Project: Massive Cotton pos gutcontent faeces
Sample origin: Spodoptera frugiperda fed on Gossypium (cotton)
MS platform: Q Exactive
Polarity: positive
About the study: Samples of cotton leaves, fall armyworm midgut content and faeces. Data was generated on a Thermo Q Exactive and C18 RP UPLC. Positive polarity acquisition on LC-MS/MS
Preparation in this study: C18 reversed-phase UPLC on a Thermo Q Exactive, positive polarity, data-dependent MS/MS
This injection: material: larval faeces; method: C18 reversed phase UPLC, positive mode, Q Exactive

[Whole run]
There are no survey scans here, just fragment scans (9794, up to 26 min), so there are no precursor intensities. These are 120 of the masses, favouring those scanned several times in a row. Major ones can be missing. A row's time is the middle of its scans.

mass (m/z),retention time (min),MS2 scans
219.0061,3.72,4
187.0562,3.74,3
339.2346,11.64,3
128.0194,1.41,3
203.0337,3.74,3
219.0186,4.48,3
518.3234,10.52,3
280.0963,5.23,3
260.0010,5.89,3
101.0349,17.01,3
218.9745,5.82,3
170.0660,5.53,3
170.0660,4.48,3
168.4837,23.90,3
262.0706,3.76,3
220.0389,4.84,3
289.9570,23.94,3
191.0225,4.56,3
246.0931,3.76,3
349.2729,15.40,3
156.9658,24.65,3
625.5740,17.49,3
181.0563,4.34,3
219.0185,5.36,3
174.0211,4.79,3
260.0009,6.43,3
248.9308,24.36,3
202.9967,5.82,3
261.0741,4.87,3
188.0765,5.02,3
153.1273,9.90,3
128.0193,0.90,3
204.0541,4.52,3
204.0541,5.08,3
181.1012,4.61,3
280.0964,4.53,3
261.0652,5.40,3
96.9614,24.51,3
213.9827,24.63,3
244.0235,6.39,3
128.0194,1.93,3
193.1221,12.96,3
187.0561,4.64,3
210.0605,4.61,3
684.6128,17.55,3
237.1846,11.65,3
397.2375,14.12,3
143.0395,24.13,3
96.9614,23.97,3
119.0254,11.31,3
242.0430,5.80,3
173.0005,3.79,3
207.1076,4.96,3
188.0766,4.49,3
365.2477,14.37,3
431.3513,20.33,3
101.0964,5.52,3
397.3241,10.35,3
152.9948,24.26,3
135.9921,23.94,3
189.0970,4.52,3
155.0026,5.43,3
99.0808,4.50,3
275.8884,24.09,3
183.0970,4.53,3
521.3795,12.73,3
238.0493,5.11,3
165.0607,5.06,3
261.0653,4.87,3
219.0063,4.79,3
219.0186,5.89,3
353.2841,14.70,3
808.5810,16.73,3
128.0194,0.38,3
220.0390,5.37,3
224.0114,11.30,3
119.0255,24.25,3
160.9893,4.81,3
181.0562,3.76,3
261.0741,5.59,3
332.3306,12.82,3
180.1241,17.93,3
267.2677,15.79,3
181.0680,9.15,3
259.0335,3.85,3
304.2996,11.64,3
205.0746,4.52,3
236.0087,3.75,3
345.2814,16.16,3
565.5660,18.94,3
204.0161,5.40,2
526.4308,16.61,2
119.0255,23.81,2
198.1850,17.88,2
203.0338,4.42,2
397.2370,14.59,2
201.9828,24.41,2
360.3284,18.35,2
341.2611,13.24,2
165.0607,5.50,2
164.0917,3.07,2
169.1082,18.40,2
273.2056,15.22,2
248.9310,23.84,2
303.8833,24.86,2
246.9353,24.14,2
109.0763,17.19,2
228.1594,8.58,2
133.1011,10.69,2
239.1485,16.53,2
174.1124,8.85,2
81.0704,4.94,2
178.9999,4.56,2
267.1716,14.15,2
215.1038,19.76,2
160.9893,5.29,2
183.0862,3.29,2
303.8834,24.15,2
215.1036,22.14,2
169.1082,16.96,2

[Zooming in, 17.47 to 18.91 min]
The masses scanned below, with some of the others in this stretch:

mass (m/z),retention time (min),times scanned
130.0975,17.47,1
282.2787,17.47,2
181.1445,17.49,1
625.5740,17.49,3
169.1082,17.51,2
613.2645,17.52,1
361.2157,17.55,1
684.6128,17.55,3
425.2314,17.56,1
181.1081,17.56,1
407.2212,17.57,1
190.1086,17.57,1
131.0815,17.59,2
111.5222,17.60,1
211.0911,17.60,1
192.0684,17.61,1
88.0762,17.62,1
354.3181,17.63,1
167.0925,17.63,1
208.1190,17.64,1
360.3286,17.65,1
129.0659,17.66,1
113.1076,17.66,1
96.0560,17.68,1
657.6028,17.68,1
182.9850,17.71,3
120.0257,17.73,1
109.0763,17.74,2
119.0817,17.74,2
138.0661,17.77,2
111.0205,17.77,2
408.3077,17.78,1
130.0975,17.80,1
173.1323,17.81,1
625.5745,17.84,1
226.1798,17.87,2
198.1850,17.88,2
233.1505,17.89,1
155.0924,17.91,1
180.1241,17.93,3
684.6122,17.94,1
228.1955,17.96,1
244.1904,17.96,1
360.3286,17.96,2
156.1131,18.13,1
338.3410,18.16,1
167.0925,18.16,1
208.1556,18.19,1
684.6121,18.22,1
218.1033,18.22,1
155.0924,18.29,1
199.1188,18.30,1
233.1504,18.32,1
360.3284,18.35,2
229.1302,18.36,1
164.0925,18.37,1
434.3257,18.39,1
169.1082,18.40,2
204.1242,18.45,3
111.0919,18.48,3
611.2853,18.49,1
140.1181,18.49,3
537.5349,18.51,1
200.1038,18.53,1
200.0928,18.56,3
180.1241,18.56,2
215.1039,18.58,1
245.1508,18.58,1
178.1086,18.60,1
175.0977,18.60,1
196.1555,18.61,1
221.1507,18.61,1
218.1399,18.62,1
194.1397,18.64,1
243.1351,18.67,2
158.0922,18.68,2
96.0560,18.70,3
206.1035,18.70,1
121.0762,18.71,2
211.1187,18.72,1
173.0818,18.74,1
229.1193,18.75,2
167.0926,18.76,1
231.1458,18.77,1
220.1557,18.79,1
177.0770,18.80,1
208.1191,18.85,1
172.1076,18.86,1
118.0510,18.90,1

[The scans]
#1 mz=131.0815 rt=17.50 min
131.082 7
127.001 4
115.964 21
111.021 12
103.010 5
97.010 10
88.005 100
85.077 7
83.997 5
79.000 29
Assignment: Ion formula probably C5H11N2O2+. Another ion of the same compound would help confirm this. Some main peaks are unassigned, so the spectrum may be mixed.

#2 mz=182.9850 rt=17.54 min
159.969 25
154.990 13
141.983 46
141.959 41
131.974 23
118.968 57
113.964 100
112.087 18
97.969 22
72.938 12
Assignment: Probably not a sample metabolite as such: iron adduct ion, FeC5H7N2O2+. (p = 0.93)

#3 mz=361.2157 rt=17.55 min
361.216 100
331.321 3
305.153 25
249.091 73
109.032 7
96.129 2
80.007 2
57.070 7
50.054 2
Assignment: Ion formula probably C25H29O2+. (p = 0.68).
Candidates for C25H28O2 [M+H]+, with the chance of each: 13% CC(C)(C)c1cc(-c2c(C=O)ccc3ccccc23)cc(C(C)(C)C)c1O | 87% something else
Annotated peaks: 57.070 C4H9+ | 249.091 C17H13O2+ | 305.153 C21H21O2+ (loss of C4H8) | 361.216 C25H29O2+ (precursor)

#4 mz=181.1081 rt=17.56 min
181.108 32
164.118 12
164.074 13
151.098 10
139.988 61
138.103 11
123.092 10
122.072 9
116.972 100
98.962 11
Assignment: Ion formula C8H13N4O+; adduct and structure open. Another ion of the same compound would help confirm this. Some main peaks are unassigned, so the spectrum may be mixed.

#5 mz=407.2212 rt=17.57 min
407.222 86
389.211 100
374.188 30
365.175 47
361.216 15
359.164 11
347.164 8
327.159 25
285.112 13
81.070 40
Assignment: Ion formula probably C26H31O4+. (p = 0.55).
Annotated peaks: 81.070 C6H9+ | 285.112 C17H17O4+ | 347.164 C23H23O3+ (loss of C3H8O) | 359.164 C24H23O3+ | 365.175 C23H25O4+ (loss of C3H6) | 374.188 C25H26O3+• | 389.211 C26H29O3+ (loss of H2O) | 407.222 C26H31O4+ (precursor)

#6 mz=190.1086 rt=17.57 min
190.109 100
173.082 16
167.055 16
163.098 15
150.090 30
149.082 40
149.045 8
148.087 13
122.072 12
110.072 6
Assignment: Ion formula probably C9H12N5+. (p = 0.76).
Annotated peaks: 110.072 C5H8N3+ (loss of C4H4N2) | 122.072 C6H8N3+ (loss of C3H4N2) | 148.087 C8H10N3+ (loss of CH2N2) | 149.082 C7H9N4+ (loss of C2H3N) | 150.090 C7H10N4+• | 163.098 C8H11N4+ (loss of HCN) | 173.082 C9H9N4+ (loss of NH3) | 190.109 C9H12N5+ (precursor)

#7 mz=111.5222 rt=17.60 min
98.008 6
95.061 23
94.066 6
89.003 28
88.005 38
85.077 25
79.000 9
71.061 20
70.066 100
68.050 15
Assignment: No annotation.

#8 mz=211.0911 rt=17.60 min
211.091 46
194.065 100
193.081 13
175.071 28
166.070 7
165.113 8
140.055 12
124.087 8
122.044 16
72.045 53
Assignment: Losses from the precursor: NH3 to 194.065, H2O to 193.081, 2 H2O to 175.071. By mass alone: 72.045 C3H6NO+.

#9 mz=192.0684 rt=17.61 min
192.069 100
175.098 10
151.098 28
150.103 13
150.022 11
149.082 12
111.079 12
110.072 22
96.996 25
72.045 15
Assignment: Losses from the precursor: C3H6 to 150.022. By mass alone: 72.045 C3H6NO+.

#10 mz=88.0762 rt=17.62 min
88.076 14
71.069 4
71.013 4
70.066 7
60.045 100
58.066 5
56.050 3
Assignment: C4H10NO+; most likely C4H9NO as [M+H]+. No structure assigned. (p = 0.78).
Candidates for C4H9NO [M+H]+, with the chance of each: 27% N-ethylacetamide, CCNC(C)=O | 8% Butyramide, CCCC(N)=O | 65% something else
Annotated peaks: 58.066 C3H8N+ (loss of CH2O) | 60.045 C2H6NO+ (loss of C2H4) | 70.066 C4H8N+ (loss of H2O) | 88.076 C4H10NO+ (precursor)

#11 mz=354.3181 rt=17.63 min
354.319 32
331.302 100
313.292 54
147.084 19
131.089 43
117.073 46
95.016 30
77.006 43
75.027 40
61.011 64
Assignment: No annotation.

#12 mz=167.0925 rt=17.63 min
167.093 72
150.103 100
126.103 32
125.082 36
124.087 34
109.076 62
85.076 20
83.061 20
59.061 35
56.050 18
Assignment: C7H11N4O+; most likely C7H10N4O as [M+H]+. No structure assigned. (p = 0.88).
Candidates for C7H10N4O [M+H]+, with the chance of each: 35% N-(4-amino-2-methylpyrimidin-5-yl)acetamide, CC(=O)Nc1cnc(C)nc1N | 4% 4-amino-5-formamidomethyl-2-methylpyrimidine, Cc1ncc(CNC=O)c(N)n1 | 61% something else
Annotated peaks: 56.050 C3H6N+ | 59.061 C2H7N2+ | 83.061 C4H7N2+ (loss of C3H4N2O) | 85.076 C4H9N2+ (loss of C3H2N2O) | 109.076 C6H9N2+ (loss of CH2N2O) | 124.087 C6H10N3+ (loss of HNCO) | 125.082 C5H9N4+ (loss of C2H2O) | 167.093 C7H11N4O+ (precursor)

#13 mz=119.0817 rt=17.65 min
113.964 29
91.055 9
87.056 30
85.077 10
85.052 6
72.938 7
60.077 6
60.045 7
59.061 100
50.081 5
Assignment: Ion formula probably C4H11N2O2+. (p = 0.83).
Annotated peaks: 59.061 C2H7N2+ (loss of C2H4O2) | 60.045 C2H6NO+ (loss of C2H5NO) | 87.056 C3H7N2O+ (loss of CH4O)

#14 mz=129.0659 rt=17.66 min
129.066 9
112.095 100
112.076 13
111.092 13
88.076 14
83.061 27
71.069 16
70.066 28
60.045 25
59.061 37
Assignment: Ion formula C5H9N2O2+; adduct and structure open.

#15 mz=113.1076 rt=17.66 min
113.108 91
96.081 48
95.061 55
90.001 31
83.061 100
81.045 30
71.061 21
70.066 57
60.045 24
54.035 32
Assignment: C6H13N2+; most likely C6H12N2 as [M+H]+. No structure assigned. (p = 0.83).
Candidates for C6H14N2O [M+H-H2O]+, with the chance of each: 14% N-acetylputrescine, CC(=O)NCCCCN | 86% something else
Annotated peaks: 54.035 C3H4N+ (loss of C3H9N) | 70.066 C4H8N+ (loss of C2H5N) | 71.061 C3H7N2+ (loss of C3H6) | 83.061 C4H7N2+ (loss of C2H6) | 96.081 C6H10N+ (loss of NH3) | 113.108 C6H13N2+ (precursor)

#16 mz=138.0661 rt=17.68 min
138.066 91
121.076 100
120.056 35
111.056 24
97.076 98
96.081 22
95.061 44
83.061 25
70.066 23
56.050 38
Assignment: Ion formula C6H8N3O+; adduct and structure open. (p = 1.00).
Annotated peaks: 56.050 C3H6N+ (loss of C3H2N2O) | 70.066 C4H8N+ (loss of C2N2O) | 83.061 C4H7N2+ (loss of C2HNO) | 95.061 C5H7N2+ (loss of HNCO) | 111.056 C5H7N2O+ (loss of HCN) | 120.056 C6H6N3+ (loss of H2O) | 138.066 C6H8N3O+ (precursor)

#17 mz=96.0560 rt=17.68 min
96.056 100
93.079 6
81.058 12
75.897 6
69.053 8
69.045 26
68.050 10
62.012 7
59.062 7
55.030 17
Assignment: Losses from the precursor: HCN to 69.045. By mass alone: 69.045 C3H5N2+, 68.050 C4H6N+, 55.030 C2H3N2+.

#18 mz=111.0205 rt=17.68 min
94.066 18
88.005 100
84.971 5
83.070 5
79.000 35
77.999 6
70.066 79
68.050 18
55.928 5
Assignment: No confident match or formula.

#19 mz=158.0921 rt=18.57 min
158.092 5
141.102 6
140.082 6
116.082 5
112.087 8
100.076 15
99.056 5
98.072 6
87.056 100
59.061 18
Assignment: Ion formula C6H12N3O2+; adduct and structure open. (p = 0.99).
Annotated peaks: 59.061 C2H7N2+ (loss of C4H5NO2) | 87.056 C3H7N2O+ (loss of C3H5NO) | 98.072 C4H8N3+ (loss of C2H4O2) | 99.056 C4H7N2O+ (loss of C2H5NO) | 100.076 C5H10NO+ (loss of CH2N2O) | 112.087 C5H10N3+ (loss of CH2O2) | 116.082 C4H10N3O+ (loss of C2H2O) | 140.082 C6H10N3O+ (loss of H2O) | 158.092 C6H12N3O2+ (precursor)

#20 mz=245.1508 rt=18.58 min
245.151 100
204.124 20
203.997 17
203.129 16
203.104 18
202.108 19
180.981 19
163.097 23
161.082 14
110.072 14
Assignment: Ion formula C12H17N6+; adduct and structure open. Another ion of the same compound would help confirm this. (p = 0.98).
Annotated peaks: 110.072 C5H8N3+ | 161.082 C8H9N4+ (loss of C4H8N2) | 163.097 C8H11N4+ (loss of C4H6N2) | 202.108 C10H12N5+ (loss of C2H5N) | 203.104 C9H11N6+ (loss of C3H6) | 245.151 C12H17N6+ (precursor)

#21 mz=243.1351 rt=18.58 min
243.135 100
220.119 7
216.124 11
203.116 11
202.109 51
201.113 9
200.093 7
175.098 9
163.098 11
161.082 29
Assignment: Ion formula C12H15N6+; adduct and structure open. Another ion of the same compound would help confirm this. (p = 0.97).
Annotated peaks: 161.082 C8H9N4+ (loss of C4H6N2) | 163.098 C8H11N4+ (loss of C4H4N2) | 175.098 C9H11N4+ (loss of C3H4N2) | 200.093 C10H10N5+ (loss of C2H5N) | 201.113 C11H13N4+ (loss of CH2N2) | 202.109 C10H12N5+ (loss of C2H3N) | 203.116 C10H13N5+• | 216.124 C11H14N5+ (loss of HCN) | 243.135 C12H15N6+ (precursor)

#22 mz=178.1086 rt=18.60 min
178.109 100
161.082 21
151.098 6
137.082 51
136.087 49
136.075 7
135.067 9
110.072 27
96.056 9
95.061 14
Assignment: Ion formula C8H12N5+; adduct and structure open. (p = 1.00).
Annotated peaks: 95.061 C5H7N2+ (loss of C3H5N3) | 96.056 C4H6N3+ (loss of C4H6N2) | 110.072 C5H8N3+ (loss of C3H4N2) | 135.067 C6H7N4+ (loss of C2H5N) | 136.075 C6H8N4+• | 136.087 C7H10N3+ (loss of CH2N2) | 137.082 C6H9N4+ (loss of C2H3N) | 151.098 C7H11N4+ (loss of HCN) | 161.082 C8H9N4+ (loss of NH3) | 178.109 C8H12N5+ (precursor)

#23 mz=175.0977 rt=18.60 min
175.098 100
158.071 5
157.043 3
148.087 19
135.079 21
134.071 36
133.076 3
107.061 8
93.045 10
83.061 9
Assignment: Ion formula C9H11N4+; adduct and structure open. (p = 0.99).
Annotated peaks: 83.061 C4H7N2+ (loss of C5H4N2) | 93.045 C5H5N2+ (loss of C4H6N2) | 107.061 C6H7N2+ (loss of C3H4N2) | 133.076 C8H9N2+ (loss of CH2N2) | 134.071 C7H8N3+ (loss of C2H3N) | 135.079 C7H9N3+• | 148.087 C8H10N3+ (loss of HCN) | 158.071 C9H8N3+ (loss of NH3) | 175.098 C9H11N4+ (precursor)

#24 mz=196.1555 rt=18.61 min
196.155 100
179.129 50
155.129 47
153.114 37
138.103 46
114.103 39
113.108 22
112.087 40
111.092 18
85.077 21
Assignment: Ion formula probably C9H18N5+. (p = 0.73).
Annotated peaks: 85.077 C4H9N2+ | 111.092 C6H11N2+ (loss of C3H7N3) | 112.087 C5H10N3+ (loss of C4H8N2) | 113.108 C6H13N2+ (loss of C3H5N3) | 114.103 C5H12N3+ (loss of C4H6N2) | 138.103 C7H12N3+ (loss of C2H6N2) | 153.114 C7H13N4+ (loss of C2H5N) | 155.129 C7H15N4+ (loss of C2H3N) | 179.129 C9H15N4+ (loss of NH3) | 196.155 C9H18N5+ (precursor)

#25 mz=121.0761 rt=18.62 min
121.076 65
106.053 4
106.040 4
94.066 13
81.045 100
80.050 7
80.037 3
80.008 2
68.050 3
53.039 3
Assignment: Ion formula C7H9N2+; adduct and structure open. (p = 0.97).
Annotated peaks: 80.050 C5H6N+ (loss of C2H3N) | 81.045 C4H5N2+ (loss of C3H4) | 94.066 C6H8N+ (loss of HCN) | 121.076 C7H9N2+ (precursor)

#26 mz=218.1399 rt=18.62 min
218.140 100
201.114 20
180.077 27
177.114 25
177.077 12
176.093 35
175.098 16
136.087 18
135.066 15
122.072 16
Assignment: Ion formula C11H16N5+; adduct and structure open. Another ion of the same compound would help confirm this. (p = 0.98).
Annotated peaks: 122.072 C6H8N3+ (loss of C5H8N2) | 135.066 C6H7N4+ (loss of C5H9N) | 136.087 C7H10N3+ (loss of C4H6N2) | 175.098 C9H11N4+ (loss of C2H5N) | 176.093 C8H10N5+ (loss of C3H6) | 201.114 C11H13N4+ (loss of NH3) | 218.140 C11H16N5+ (precursor)

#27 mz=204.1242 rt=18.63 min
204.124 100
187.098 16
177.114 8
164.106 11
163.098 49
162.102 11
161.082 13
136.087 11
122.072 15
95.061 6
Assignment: Ion formula C10H14N5+; adduct and structure open. (p = 1.00).
Annotated peaks: 95.061 C5H7N2+ | 122.072 C6H8N3+ (loss of C4H6N2) | 136.087 C7H10N3+ (loss of C3H4N2) | 161.082 C8H9N4+ (loss of C2H5N) | 162.102 C9H12N3+ (loss of CH2N2) | 163.098 C8H11N4+ (loss of C2H3N) | 164.106 C8H12N4+• | 187.098 C10H11N4+ (loss of NH3) | 204.124 C10H14N5+ (precursor)

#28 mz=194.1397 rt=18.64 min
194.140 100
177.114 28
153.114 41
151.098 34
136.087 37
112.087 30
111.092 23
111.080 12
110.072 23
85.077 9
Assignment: Ion formula C9H16N5+; adduct and structure open. (p = 1.00).
Annotated peaks: 85.077 C4H9N2+ | 110.072 C5H8N3+ (loss of C4H8N2) | 111.092 C6H11N2+ (loss of C3H5N3) | 112.087 C5H10N3+ (loss of C4H6N2) | 136.087 C7H10N3+ (loss of C2H6N2) | 151.098 C7H11N4+ (loss of C2H5N) | 153.114 C7H13N4+ (loss of C2H3N) | 194.140 C9H16N5+ (precursor)

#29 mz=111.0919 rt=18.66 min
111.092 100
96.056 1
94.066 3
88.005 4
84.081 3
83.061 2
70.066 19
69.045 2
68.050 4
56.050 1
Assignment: Ion formula C6H11N2+; adduct and structure open. (p = 1.00).
Annotated peaks: 56.050 C3H6N+ (loss of C3H5N) | 68.050 C4H6N+ (loss of C2H5N) | 69.045 C3H5N2+ (loss of C3H6) | 70.066 C4H8N+ (loss of C2H3N) | 83.061 C4H7N2+ (loss of C2H4) | 84.081 C5H10N+ (loss of HCN) | 94.066 C6H8N+ (loss of NH3) | 111.092 C6H11N2+ (precursor)

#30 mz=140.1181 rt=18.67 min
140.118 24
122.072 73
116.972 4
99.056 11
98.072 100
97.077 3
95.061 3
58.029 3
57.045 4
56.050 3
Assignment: Ion formula C7H14N3+; adduct and structure open. (p = 1.00).
Annotated peaks: 57.045 C2H5N2+ (loss of C5H9N) | 98.072 C4H8N3+ (loss of C3H6) | 140.118 C7H14N3+ (precursor)

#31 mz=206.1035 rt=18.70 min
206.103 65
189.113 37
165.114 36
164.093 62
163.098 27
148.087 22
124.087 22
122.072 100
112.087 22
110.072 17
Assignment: Ion formula C9H12N5O+; adduct and structure open. Another ion of the same compound would help confirm this. (p = 0.97).
Annotated peaks: 110.072 C5H8N3+ (loss of C4H4N2O) | 112.087 C5H10N3+ (loss of C4H2N2O) | 122.072 C6H8N3+ (loss of C3H4N2O) | 124.087 C6H10N3+ (loss of C3H2N2O) | 148.087 C8H10N3+ (loss of CH2N2O) | 163.098 C8H11N4+ (loss of HNCO) | 164.093 C7H10N5+ (loss of C2H2O) | 206.103 C9H12N5O+ (precursor)

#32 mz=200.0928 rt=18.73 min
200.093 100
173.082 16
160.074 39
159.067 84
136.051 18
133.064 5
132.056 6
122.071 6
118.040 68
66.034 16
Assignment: Ion formula C10H10N5+; adduct and structure open. (p = 0.93).
Annotated peaks: 66.034 C4H4N+ | 118.040 C6H4N3+ (loss of C4H6N2) | 122.071 C6H8N3+ (loss of C4H2N2) | 132.056 C7H6N3+ (loss of C3H4N2) | 159.067 C8H7N4+ (loss of C2H3N) | 160.074 C8H8N4+• | 173.082 C9H9N4+ (loss of HCN) | 200.093 C10H10N5+ (precursor)

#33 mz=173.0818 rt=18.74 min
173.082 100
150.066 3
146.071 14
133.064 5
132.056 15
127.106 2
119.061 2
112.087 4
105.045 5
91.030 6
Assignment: Ion formula C9H9N4+; adduct and structure open. (p = 0.99).
Annotated peaks: 91.030 C5H3N2+ (loss of C4H6N2) | 105.045 C6H5N2+ (loss of C3H4N2) | 119.061 C7H7N2+ (loss of C2H2N2) | 132.056 C7H6N3+ (loss of C2H3N) | 133.064 C7H7N3+• | 146.071 C8H8N3+ (loss of HCN) | 173.082 C9H9N4+ (precursor)

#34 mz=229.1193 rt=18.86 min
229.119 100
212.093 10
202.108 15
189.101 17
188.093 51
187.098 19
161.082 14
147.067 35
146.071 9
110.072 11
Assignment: Ion formula probably C11H13N6+. (p = 0.57).
Annotated peaks: 110.072 C5H8N3+ | 146.071 C8H8N3+ (loss of C3H5N3) | 147.067 C7H7N4+ (loss of C4H6N2) | 161.082 C8H9N4+ (loss of C3H4N2) | 187.098 C10H11N4+ (loss of CH2N2) | 188.093 C9H10N5+ (loss of C2H3N) | 189.101 C9H11N5+• | 202.108 C10H12N5+ (loss of HCN) | 212.093 C11H10N5+ (loss of NH3) | 229.119 C11H13N6+ (precursor)

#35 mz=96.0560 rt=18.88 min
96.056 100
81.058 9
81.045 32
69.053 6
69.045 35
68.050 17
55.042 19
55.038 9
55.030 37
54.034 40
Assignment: Ion formula probably C4H6N3+. (p = 0.70).
Candidates for C4H5N3 [M+H]+, with the chance of each: 14% 2-aminopyrimidine, Nc1ncccn1 | 86% something else
Annotated peaks: 54.034 C3H4N+ (loss of CH2N2) | 55.030 C2H3N2+ (loss of C2H3N) | 69.045 C3H5N2+ (loss of HCN) | 96.056 C4H6N3+ (precursor)

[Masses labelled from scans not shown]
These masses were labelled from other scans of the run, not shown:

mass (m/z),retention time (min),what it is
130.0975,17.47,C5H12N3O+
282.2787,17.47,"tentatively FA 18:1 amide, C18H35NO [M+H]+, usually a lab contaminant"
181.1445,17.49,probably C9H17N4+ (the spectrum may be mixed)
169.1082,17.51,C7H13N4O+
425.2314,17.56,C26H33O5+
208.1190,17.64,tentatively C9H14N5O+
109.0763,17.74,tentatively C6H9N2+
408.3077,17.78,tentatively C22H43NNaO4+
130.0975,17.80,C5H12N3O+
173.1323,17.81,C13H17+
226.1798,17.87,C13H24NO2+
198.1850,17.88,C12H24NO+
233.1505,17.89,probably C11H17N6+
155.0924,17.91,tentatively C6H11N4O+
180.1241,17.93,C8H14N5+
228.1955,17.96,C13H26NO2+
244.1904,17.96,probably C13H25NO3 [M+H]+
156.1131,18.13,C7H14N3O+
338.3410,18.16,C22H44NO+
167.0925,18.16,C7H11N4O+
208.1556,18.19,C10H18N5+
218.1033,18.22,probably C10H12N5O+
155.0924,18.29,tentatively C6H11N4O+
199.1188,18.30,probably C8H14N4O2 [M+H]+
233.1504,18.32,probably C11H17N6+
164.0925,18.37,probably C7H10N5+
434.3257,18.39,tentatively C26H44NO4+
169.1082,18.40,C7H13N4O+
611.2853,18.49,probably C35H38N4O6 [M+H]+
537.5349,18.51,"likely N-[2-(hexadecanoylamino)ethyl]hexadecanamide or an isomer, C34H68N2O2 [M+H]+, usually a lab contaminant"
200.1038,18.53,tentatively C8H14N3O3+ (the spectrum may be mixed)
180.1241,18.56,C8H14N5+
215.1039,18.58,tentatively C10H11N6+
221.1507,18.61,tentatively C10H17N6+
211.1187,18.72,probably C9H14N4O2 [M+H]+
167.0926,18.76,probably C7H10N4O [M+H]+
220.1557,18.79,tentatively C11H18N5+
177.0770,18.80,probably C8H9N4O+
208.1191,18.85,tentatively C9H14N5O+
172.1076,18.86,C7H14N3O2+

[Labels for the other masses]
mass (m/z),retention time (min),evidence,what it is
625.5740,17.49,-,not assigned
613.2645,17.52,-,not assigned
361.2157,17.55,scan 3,tentatively C25H29O2+
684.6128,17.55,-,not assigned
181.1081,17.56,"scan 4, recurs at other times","probably C8H13N4O+ (the spectrum may be mixed) (perhaps background, or a peak's tail)"
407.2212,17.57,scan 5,tentatively C26H31O4+
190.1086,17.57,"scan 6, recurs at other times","tentatively C9H12N5+ (perhaps background, or a peak's tail)"
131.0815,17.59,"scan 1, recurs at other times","tentatively C5H11N2O2+ (the spectrum may be mixed) (perhaps background, or a peak's tail)"
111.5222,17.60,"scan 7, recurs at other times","not assigned (perhaps background, or a peak's tail)"
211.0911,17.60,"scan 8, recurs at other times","not assigned (perhaps background, or a peak's tail)"
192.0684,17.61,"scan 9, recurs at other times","not assigned (perhaps background, or a peak's tail)"
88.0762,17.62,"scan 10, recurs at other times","probably C4H9NO [M+H]+ (perhaps background, or a peak's tail)"
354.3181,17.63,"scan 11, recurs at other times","not assigned (perhaps background, or a peak's tail)"
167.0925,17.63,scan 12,probably C7H10N4O [M+H]+
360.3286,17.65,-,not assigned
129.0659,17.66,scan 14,probably C5H9N2O2+
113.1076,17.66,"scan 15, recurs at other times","probably C6H12N2 [M+H]+ (perhaps background, or a peak's tail)"
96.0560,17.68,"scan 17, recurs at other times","not assigned (perhaps background, or a peak's tail)"
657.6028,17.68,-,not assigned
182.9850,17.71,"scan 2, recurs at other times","probably an iron adduct ion (perhaps background, or a peak's tail)"
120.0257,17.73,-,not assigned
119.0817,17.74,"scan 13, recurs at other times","tentatively C4H11N2O2+ (perhaps background, or a peak's tail)"
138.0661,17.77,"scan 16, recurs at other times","C6H8N3O+ (perhaps background, or a peak's tail)"
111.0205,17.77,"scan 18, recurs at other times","not assigned (perhaps background, or a peak's tail)"
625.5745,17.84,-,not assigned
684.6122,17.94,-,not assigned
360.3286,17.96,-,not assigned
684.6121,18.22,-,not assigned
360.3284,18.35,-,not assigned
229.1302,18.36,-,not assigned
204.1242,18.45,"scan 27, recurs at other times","C10H14N5+ (perhaps background, or a peak's tail)"
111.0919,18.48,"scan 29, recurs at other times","C6H11N2+ (perhaps background, or a peak's tail)"
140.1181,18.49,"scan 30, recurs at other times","C7H14N3+ (perhaps background, or a peak's tail)"
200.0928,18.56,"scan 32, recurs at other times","C10H10N5+ (perhaps background, or a peak's tail)"
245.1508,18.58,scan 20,probably C12H17N6+
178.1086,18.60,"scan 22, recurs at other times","C8H12N5+ (perhaps background, or a peak's tail)"
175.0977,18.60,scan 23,C9H11N4+
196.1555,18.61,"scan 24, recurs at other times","tentatively C9H18N5+ (perhaps background, or a peak's tail)"
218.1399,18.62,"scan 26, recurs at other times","probably C11H16N5+ (perhaps background, or a peak's tail)"
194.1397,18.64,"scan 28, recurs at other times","C9H16N5+ (perhaps background, or a peak's tail)"
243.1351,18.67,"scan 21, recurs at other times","probably C12H15N6+ (perhaps background, or a peak's tail)"
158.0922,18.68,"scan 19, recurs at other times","C6H12N3O2+ (perhaps background, or a peak's tail)"
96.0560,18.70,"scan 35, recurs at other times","tentatively C4H6N3+ (perhaps background, or a peak's tail)"
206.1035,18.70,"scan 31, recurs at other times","probably C9H12N5O+ (perhaps background, or a peak's tail)"
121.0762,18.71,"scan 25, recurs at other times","C7H9N2+ (perhaps background, or a peak's tail)"
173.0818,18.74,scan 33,C9H9N4+
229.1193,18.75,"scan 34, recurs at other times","tentatively C11H13N6+ (perhaps background, or a peak's tail)"
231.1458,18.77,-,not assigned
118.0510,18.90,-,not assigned